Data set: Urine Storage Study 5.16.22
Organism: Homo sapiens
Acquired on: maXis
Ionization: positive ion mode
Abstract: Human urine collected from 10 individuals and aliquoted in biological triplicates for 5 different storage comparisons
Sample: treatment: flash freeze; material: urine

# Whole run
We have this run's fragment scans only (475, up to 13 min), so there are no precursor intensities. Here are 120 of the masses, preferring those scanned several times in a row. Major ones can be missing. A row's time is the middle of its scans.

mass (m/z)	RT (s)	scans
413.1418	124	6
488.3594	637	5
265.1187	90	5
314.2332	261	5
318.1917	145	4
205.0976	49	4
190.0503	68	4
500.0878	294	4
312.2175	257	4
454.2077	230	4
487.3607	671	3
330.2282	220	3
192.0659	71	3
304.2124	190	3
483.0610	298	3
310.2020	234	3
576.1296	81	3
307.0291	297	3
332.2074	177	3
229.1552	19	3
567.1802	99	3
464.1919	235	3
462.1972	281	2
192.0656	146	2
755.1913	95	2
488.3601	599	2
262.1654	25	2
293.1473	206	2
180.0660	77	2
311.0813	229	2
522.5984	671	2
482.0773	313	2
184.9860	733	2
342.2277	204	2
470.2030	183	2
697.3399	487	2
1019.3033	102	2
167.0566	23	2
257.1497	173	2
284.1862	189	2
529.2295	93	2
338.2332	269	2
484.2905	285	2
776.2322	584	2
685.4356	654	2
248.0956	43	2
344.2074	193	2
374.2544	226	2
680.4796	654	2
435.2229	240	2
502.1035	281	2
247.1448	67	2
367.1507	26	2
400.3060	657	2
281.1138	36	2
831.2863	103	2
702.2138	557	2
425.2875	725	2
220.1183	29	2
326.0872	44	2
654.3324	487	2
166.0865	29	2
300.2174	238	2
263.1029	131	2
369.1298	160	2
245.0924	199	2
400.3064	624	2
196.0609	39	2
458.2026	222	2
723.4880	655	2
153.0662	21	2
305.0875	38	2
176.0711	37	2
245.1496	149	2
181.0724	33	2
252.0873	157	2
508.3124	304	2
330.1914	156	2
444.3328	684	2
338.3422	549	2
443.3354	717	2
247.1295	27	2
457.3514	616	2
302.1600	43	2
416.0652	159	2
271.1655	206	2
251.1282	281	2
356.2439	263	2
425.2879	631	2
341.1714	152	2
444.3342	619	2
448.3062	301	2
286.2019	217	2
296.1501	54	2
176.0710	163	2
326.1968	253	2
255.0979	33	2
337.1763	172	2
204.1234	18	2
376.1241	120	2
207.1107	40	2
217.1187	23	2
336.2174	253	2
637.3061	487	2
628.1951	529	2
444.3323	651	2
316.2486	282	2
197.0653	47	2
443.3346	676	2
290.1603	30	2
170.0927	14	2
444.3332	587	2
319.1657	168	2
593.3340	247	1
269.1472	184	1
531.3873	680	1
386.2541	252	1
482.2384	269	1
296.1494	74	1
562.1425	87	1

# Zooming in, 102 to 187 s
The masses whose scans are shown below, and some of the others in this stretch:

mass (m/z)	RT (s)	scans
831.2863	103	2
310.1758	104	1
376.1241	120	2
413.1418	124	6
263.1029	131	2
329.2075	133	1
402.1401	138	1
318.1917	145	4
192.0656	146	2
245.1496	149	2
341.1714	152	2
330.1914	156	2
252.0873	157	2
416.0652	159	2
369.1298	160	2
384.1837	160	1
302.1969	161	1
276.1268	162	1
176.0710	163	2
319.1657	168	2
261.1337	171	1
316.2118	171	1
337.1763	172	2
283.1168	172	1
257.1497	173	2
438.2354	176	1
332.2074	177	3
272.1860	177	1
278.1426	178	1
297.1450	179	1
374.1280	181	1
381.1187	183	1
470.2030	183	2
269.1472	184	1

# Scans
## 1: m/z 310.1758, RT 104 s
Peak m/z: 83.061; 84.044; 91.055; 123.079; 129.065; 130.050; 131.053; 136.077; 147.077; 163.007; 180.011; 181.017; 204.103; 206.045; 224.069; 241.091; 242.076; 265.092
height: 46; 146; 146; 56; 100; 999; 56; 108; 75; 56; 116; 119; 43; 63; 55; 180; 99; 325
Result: Tentative composition C15H24N3O4+. (p = 0.61).
Peaks: m/z 83.061 C4H7N2+; m/z 84.044 C4H6NO+; m/z 91.055 C7H7+; m/z 129.065 C5H9N2O2+; m/z 130.050 C5H8NO3+; m/z 136.077 C8H10NO+; m/z 147.077 C5H11N2O3+; m/z 204.103 C12H14NO2+

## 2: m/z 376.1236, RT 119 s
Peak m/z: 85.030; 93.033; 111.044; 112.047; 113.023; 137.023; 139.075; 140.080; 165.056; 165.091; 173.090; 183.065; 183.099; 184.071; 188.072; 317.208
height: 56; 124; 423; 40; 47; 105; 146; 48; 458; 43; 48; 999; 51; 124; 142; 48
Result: Ion C15H22NO10+, likely [M+NH4]+ of C15H18O10; structure open. (p = 0.98).
Peaks: m/z 93.033 C6H5O+; m/z 111.044 C6H7O2+; m/z 113.023 C5H5O3+; m/z 137.023 C7H5O3+; m/z 139.075 C8H11O2+; m/z 165.091 C10H13O2+; m/z 183.065 C9H11O4+

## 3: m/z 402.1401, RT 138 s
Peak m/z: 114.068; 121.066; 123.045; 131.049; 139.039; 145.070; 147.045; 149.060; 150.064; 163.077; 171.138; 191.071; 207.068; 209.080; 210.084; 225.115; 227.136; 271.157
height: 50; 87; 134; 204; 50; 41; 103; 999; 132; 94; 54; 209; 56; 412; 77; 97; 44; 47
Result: Ion C17H24NO10+, likely [M+NH4]+ of C17H20O10; structure open. (p = 0.96).
Structure candidates for C17H20O10 [M+NH4]+, most likely first: O=C1CCC(Cc2ccc(O)c(OC3OC(C(=O)O)C(O)C(O)C3O)c2)O1 (0.18); O=C1CCC(Cc2ccc(OC3OC(C(=O)O)C(O)C(O)C3O)c(O)c2)O1 (0.10); none of these (0.72)
Peaks: m/z 123.045 C7H7O2+; m/z 131.049 C9H7O+; m/z 139.039 C7H7O3+; m/z 147.045 C9H7O2+; m/z 149.060 C9H9O2+; m/z 171.138 C10H19O2+; m/z 191.071 C11H11O3+; m/z 209.080 C11H13O4+

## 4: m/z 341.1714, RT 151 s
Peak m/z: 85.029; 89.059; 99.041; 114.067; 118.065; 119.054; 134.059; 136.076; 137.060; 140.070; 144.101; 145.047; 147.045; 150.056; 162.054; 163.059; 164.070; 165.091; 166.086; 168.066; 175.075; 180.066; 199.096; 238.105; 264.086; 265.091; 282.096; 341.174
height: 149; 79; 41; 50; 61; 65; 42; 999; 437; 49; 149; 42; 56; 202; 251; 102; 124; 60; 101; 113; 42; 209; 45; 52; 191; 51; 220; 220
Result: Tentative composition C16H25N2O6+. This ion alone may not settle the call. (p = 0.67).
Peaks: m/z 85.029 C4H5O2+; m/z 118.065 C8H8N+; m/z 136.076 C8H10NO+; m/z 137.060 C8H9O2+; m/z 140.070 C7H10NO2+; m/z 144.101 C7H14NO2+; m/z 147.045 C9H7O2+; m/z 150.056 C8H8NO2+; m/z 162.054 C9H8NO2+; m/z 164.070 C9H10NO2+; m/z 165.091 C10H13O2+; m/z 166.086 C9H12NO2+; m/z 168.066 C8H10NO3+; m/z 175.075 C11H11O2+; m/z 180.066 C9H10NO3+; m/z 199.096 C10H15O4+; m/z 264.086 C13H14NO5+; m/z 341.174 C16H25N2O6+ (precursor)

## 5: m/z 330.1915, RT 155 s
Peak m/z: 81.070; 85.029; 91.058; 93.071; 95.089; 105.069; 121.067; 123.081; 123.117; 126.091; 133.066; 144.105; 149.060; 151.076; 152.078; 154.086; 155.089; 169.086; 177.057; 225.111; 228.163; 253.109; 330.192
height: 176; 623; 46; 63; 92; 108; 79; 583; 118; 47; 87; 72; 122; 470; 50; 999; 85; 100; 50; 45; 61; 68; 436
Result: Ion C16H28NO6+, likely [M+H]+ of C16H27NO6; structure open. (p = 0.93). Class: Fatty Acyls.
Peaks: m/z 81.070 C6H9+; m/z 85.029 C4H5O2+; m/z 105.069 C8H9+; m/z 123.081 C8H11O+; m/z 123.117 C9H15+; m/z 126.091 C7H12NO+; m/z 149.060 C9H9O2+; m/z 151.076 C9H11O2+; m/z 154.086 C8H12NO2+; m/z 169.086 C9H13O3+; m/z 330.192 C16H28NO6+ (precursor)

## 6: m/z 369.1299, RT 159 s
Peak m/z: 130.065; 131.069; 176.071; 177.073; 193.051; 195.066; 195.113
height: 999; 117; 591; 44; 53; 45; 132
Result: Ion C16H21N2O8+, likely [M+NH4]+ of C16H17NO8; structure open. (p = 0.75).
Structure candidates for C16H17NO8 [M+NH4]+, most likely first: Indolylacetylglucuronide, O=C(Cc1c[nH]c2ccccc12)OC1OC(C(=O)O)C(O)C(O)C1O (0.13); O=C(O)Cc1cn(C2OC(C(=O)O)C(O)C(O)C2O)c2ccccc12 (in silico) (0.04); none of these (0.83)
Peaks: m/z 130.065 C9H8N+; m/z 176.071 C10H10NO2+; m/z 195.066 C10H11O4+; m/z 195.113 C10H15N2O2+

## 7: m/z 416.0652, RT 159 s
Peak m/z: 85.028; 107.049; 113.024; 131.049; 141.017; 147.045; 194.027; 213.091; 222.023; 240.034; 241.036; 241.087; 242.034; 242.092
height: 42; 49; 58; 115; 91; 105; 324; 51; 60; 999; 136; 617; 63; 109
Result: Ion C16H18NO10S+, likely [M+H]+ of C16H17NO10S; structure open. (p = 0.86).
Peaks: m/z 85.028 C4H5O2+; m/z 107.049 C7H7O+; m/z 113.024 C5H5O3+; m/z 131.049 C9H7O+; m/z 147.045 C9H7O2+; m/z 194.027 C9H8NO2S+; m/z 213.091 C14H13O2+; m/z 240.034 C10H10NO4S+; m/z 241.087 C15H13O3+; m/z 242.034 C6H12NO7S+

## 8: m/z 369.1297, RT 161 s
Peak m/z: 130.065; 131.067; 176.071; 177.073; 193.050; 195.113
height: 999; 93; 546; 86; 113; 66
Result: Ion C16H21N2O8+, likely [M+NH4]+ of C16H17NO8; structure open. (p = 0.98).
Structure candidates for C16H17NO8 [M+NH4]+, most likely first: O=C(O)Cc1cn(C2OC(C(=O)O)C(O)C(O)C2O)c2ccccc12 (in silico) (0.13); Indolylacetylglucuronide, O=C(Cc1c[nH]c2ccccc12)OC1OC(C(=O)O)C(O)C(O)C1O (0.05); none of these (0.82)
Peaks: m/z 130.065 C9H8N+; m/z 176.071 C10H10NO2+; m/z 193.050 C10H9O4+; m/z 195.113 C10H15N2O2+

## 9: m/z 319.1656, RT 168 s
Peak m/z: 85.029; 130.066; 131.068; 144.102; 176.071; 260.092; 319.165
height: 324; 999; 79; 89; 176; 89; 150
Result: Tentatively C[N+](C)(C)CC(CC(=O)[O-])OC(=O)Cc1c[nH]c2ccccc12 (C17H22N2O4, [M+H]+). (p = 0.63). Class: Indoles and derivatives.
Structure candidates for C17H22N2O4 [M+H]+, most likely first: C[N+](C)(C)CC(CC(=O)[O-])OC(=O)Cc1c[nH]c2ccccc12 (0.63); none of these (0.37)
Peaks: m/z 85.029 C4H5O2+; m/z 130.066 C9H8N+; m/z 144.102 C7H14NO2+; m/z 176.071 C10H10NO2+; m/z 260.092 C14H14NO4+ (loss of C3H9N); m/z 319.165 C17H23N2O4+ (precursor)

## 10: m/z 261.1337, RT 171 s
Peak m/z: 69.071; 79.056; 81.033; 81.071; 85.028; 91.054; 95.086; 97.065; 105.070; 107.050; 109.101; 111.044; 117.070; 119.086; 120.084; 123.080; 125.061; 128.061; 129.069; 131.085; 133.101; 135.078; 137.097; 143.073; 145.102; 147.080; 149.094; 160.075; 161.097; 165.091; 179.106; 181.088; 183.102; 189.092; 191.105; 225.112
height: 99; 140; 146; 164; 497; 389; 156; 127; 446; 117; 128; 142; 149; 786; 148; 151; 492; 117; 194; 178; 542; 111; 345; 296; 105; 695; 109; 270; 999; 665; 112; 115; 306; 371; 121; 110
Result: Ion C12H21O6+, likely [M+H]+ of C12H20O6; structure open. (p = 0.96).
Peaks: m/z 81.033 C5H5O+; m/z 81.071 C6H9+; m/z 85.028 C4H5O2+; m/z 91.054 C7H7+; m/z 95.086 C7H11+; m/z 97.065 C6H9O+; m/z 105.070 C8H9+; m/z 107.050 C7H7O+; m/z 109.101 C8H13+; m/z 111.044 C6H7O2+; m/z 117.070 C9H9+; m/z 119.086 C9H11+; m/z 123.080 C8H11O+; m/z 125.061 C7H9O2+; m/z 128.061 C10H8+•; m/z 129.069 C10H9+; m/z 131.085 C10H11+; m/z 133.101 C10H13+; m/z 145.102 C11H13+; m/z 147.080 C10H11O+; m/z 161.097 C11H13O+; m/z 165.091 C10H13O2+; m/z 179.106 C11H15O2+; m/z 183.102 C10H15O3+ (loss of C2H6O3); m/z 189.092 C12H13O2+; m/z 225.112 C12H17O4+ (loss of 2 H2O)

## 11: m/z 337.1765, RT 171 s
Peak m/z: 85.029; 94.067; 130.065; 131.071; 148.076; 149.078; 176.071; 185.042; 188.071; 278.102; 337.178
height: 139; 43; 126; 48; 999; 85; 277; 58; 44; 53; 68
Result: Tentative composition C17H25N2O5+. (p = 0.66).
Structure candidates for C17H24N2O5 [M+H]+, most likely first: C[N+](C)(C)CC(CC(=O)[O-])OC(=O)CCC(=O)Nc1ccccc1 (in silico) (0.14); none of these (0.86)
Peaks: m/z 85.029 C4H5O2+; m/z 130.065 C9H8N+; m/z 148.076 C9H10NO+; m/z 176.071 C10H10NO2+; m/z 188.071 C11H10NO2+; m/z 278.102 C14H16NO5+ (loss of C3H9N); m/z 337.178 C17H25N2O5+ (precursor)

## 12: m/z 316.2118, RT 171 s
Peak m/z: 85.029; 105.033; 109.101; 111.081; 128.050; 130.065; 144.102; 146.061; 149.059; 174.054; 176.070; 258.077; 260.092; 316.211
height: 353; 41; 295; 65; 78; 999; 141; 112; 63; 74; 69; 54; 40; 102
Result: Low-mass fragments fit 144.102 C7H14NO2+, 111.081 C7H11O+, 109.101 C8H13+, 85.029 C4H5O2+. No confident formula. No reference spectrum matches.

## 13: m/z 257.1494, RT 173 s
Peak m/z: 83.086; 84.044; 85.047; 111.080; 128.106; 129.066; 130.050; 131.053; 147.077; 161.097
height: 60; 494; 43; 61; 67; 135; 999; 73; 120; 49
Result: Ion C12H21N2O4+, likely [M+H]+ of C12H20N2O4; structure open. (p = 0.71). Class: Carboxylic acids and derivatives.
Structure candidates for C12H20N2O4 [M+H]+, most likely first: N(2)-[(2E)-3-methylhex-2-enoyl]-glutamine, CCCC(C)=CC(=O)NC(CCC(N)=O)C(=O)O (0.17); 5-amino-2-(hept-2-enoylamino)-5-oxopentanoic acid, CCCCC=CC(=O)NC(CCC(N)=O)C(=O)O (in silico) (0.06); none of these (0.77)
Peaks: m/z 83.086 C6H11+; m/z 84.044 C4H6NO+; m/z 111.080 C7H11O+; m/z 128.106 C7H14NO+; m/z 129.066 C5H9N2O2+; m/z 130.050 C5H8NO3+; m/z 147.077 C5H11N2O3+; m/z 161.097 C11H13O+

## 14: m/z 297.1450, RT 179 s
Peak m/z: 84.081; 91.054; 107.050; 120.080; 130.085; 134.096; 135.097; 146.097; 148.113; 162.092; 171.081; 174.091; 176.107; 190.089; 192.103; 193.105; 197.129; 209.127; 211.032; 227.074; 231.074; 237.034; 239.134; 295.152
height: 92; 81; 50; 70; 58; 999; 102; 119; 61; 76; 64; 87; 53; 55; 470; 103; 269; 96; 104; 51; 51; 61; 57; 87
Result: Ion C14H21N2O5+, likely [M+H]+ of C14H20N2O5; structure open. (p = 0.94). Class: Carboxylic acids and derivatives.
Structure candidates for C14H20N2O5 [M+H]+, most likely first: CC(=O)NC(CCCCn1cccc1C(=O)CO)C(=O)O (in silico) (0.11); CC(=O)NC(CCCCn1c(C=O)ccc1CO)C(=O)O (in silico) (0.03); none of these (0.86)
Peaks: m/z 84.081 C5H10N+; m/z 91.054 C7H7+; m/z 107.050 C7H7O+; m/z 130.085 C6H12NO2+; m/z 134.096 C9H12N+; m/z 146.097 C10H12N+; m/z 162.092 C10H12NO+; m/z 171.081 C12H11O+; m/z 174.091 C11H12NO+; m/z 176.107 C11H14NO+; m/z 192.103 C11H14NO2+; m/z 197.129 C10H17N2O2+

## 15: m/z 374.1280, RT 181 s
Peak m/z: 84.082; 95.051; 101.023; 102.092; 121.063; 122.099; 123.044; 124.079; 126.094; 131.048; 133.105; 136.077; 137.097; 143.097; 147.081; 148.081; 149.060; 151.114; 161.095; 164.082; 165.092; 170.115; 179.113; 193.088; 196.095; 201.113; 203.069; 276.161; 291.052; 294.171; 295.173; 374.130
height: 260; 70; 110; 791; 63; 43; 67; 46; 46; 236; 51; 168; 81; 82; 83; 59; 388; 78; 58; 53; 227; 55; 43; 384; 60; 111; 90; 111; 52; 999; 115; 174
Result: Tentatively O=C(CCCCc1ccc(O)c(OS(=O)(=O)O)c1)N1CCC(O)CC1 (C16H23NO7S, [M+H]+). (p = 0.55).
Structure candidates for C16H23NO7S [M+H]+, most likely first: O=C(CCCCc1ccc(O)c(OS(=O)(=O)O)c1)N1CCC(O)CC1 (0.55); none of these (0.45)
Peaks: m/z 84.082 C5H10N+; m/z 101.023 C4H5O3+; m/z 102.092 C5H12NO+; m/z 123.044 C7H7O2+; m/z 133.105 C7H17S+; m/z 136.077 C8H10NO+; m/z 137.097 C9H13O+; m/z 147.081 C10H11O+; m/z 149.060 C9H9O2+; m/z 161.095 C11H13O+; m/z 165.092 C10H13O2+; m/z 294.171 C16H24NO4+ (loss of SO3); m/z 374.130 C16H24NO7S+ (precursor)

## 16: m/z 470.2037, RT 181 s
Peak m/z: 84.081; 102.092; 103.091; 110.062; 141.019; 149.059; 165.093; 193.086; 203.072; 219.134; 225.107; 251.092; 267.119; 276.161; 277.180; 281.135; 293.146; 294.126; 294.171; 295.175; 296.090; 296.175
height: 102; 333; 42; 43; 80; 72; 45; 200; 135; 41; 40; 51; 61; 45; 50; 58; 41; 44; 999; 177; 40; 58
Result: Tentative composition C22H32NO10+. (p = 0.66).
Peaks: m/z 84.081 C5H10N+; m/z 102.092 C5H12NO+; m/z 141.019 C6H5O4+; m/z 149.059 C9H9O2+; m/z 193.086 C11H13O3+; m/z 203.072 C15H9N+•; m/z 251.092 C13H15O5+; m/z 277.180 C17H25O3+; m/z 294.171 C16H24NO4+

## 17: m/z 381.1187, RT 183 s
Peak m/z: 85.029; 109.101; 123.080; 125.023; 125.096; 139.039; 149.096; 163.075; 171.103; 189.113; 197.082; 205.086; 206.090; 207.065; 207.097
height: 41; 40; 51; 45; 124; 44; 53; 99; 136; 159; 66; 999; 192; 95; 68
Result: Tentative composition C18H21O9+. (p = 0.76).
Peaks: m/z 85.029 C4H5O2+; m/z 109.101 C8H13+; m/z 123.080 C8H11O+; m/z 125.023 C6H5O3+; m/z 125.096 C8H13O+; m/z 139.039 C7H7O3+; m/z 149.096 C10H13O+; m/z 163.075 C10H11O2+; m/z 205.086 C12H13O3+; m/z 207.065 C11H11O4+

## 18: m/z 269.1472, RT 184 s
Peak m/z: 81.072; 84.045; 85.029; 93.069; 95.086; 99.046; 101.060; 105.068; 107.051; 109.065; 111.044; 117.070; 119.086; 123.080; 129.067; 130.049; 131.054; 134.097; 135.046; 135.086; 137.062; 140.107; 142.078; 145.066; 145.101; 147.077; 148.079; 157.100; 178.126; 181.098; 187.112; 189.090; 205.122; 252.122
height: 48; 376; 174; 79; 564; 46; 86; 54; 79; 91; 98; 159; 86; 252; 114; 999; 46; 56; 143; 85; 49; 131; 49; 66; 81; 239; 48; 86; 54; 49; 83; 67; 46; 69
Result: Low-mass fragments fit 147.077 C5H11N2O3+, 140.107 C8H14NO+, 101.060 C5H9O2+, 95.086 C7H11+, 85.029 C4H5O2+. No confident formula. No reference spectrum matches.

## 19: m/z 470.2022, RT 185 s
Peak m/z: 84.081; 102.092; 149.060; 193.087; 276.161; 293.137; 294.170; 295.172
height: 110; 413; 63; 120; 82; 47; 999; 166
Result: Tentative composition C22H32NO10+. (p = 0.66).
Peaks: m/z 84.081 C5H10N+; m/z 102.092 C5H12NO+; m/z 149.060 C9H9O2+; m/z 193.087 C11H13O3+; m/z 276.161 C16H22NO3+; m/z 294.170 C16H24NO4+

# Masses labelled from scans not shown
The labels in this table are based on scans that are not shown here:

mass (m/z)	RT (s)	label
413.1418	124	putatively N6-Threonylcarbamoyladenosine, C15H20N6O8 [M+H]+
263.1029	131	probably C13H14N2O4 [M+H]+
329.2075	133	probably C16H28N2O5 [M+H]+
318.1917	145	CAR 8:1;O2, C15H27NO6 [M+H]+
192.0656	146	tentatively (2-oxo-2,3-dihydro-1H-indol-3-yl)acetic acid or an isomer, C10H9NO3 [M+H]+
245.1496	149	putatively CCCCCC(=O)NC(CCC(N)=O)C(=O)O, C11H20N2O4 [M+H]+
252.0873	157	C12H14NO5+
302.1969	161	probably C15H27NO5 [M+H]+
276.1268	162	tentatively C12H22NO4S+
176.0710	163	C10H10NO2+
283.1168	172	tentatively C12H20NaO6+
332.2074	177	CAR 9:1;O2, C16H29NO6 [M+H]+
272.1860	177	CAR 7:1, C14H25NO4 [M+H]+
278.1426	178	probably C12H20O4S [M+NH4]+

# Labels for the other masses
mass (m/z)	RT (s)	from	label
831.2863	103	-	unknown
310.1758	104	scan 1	tentatively C15H24N3O4+
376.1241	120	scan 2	probably C15H18O10 [M+NH4]+
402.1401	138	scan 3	probably C17H20O10 [M+NH4]+
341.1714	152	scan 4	tentatively C16H25N2O6+
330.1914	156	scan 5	probably C16H27NO6 [M+H]+
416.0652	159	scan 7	probably C16H17NO10S [M+H]+
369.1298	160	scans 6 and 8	probably C16H17NO8 [M+NH4]+
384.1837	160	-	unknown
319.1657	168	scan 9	tentatively C[N+](C)(C)CC(CC(=O)[O-])OC(=O)Cc1c[nH]c2ccccc12, C17H22N2O4 [M+H]+
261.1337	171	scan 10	probably C12H20O6 [M+H]+
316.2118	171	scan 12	unknown
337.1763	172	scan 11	tentatively C17H25N2O5+
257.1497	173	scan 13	probably C12H20N2O4 [M+H]+
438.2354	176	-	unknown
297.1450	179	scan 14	probably C14H20N2O5 [M+H]+
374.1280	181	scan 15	tentatively O=C(CCCCc1ccc(O)c(OS(=O)(=O)O)c1)N1CCC(O)CC1, C16H23NO7S [M+H]+
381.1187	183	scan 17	tentatively C18H21O9+
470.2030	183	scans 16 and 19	tentatively C22H32NO10+
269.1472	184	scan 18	unknown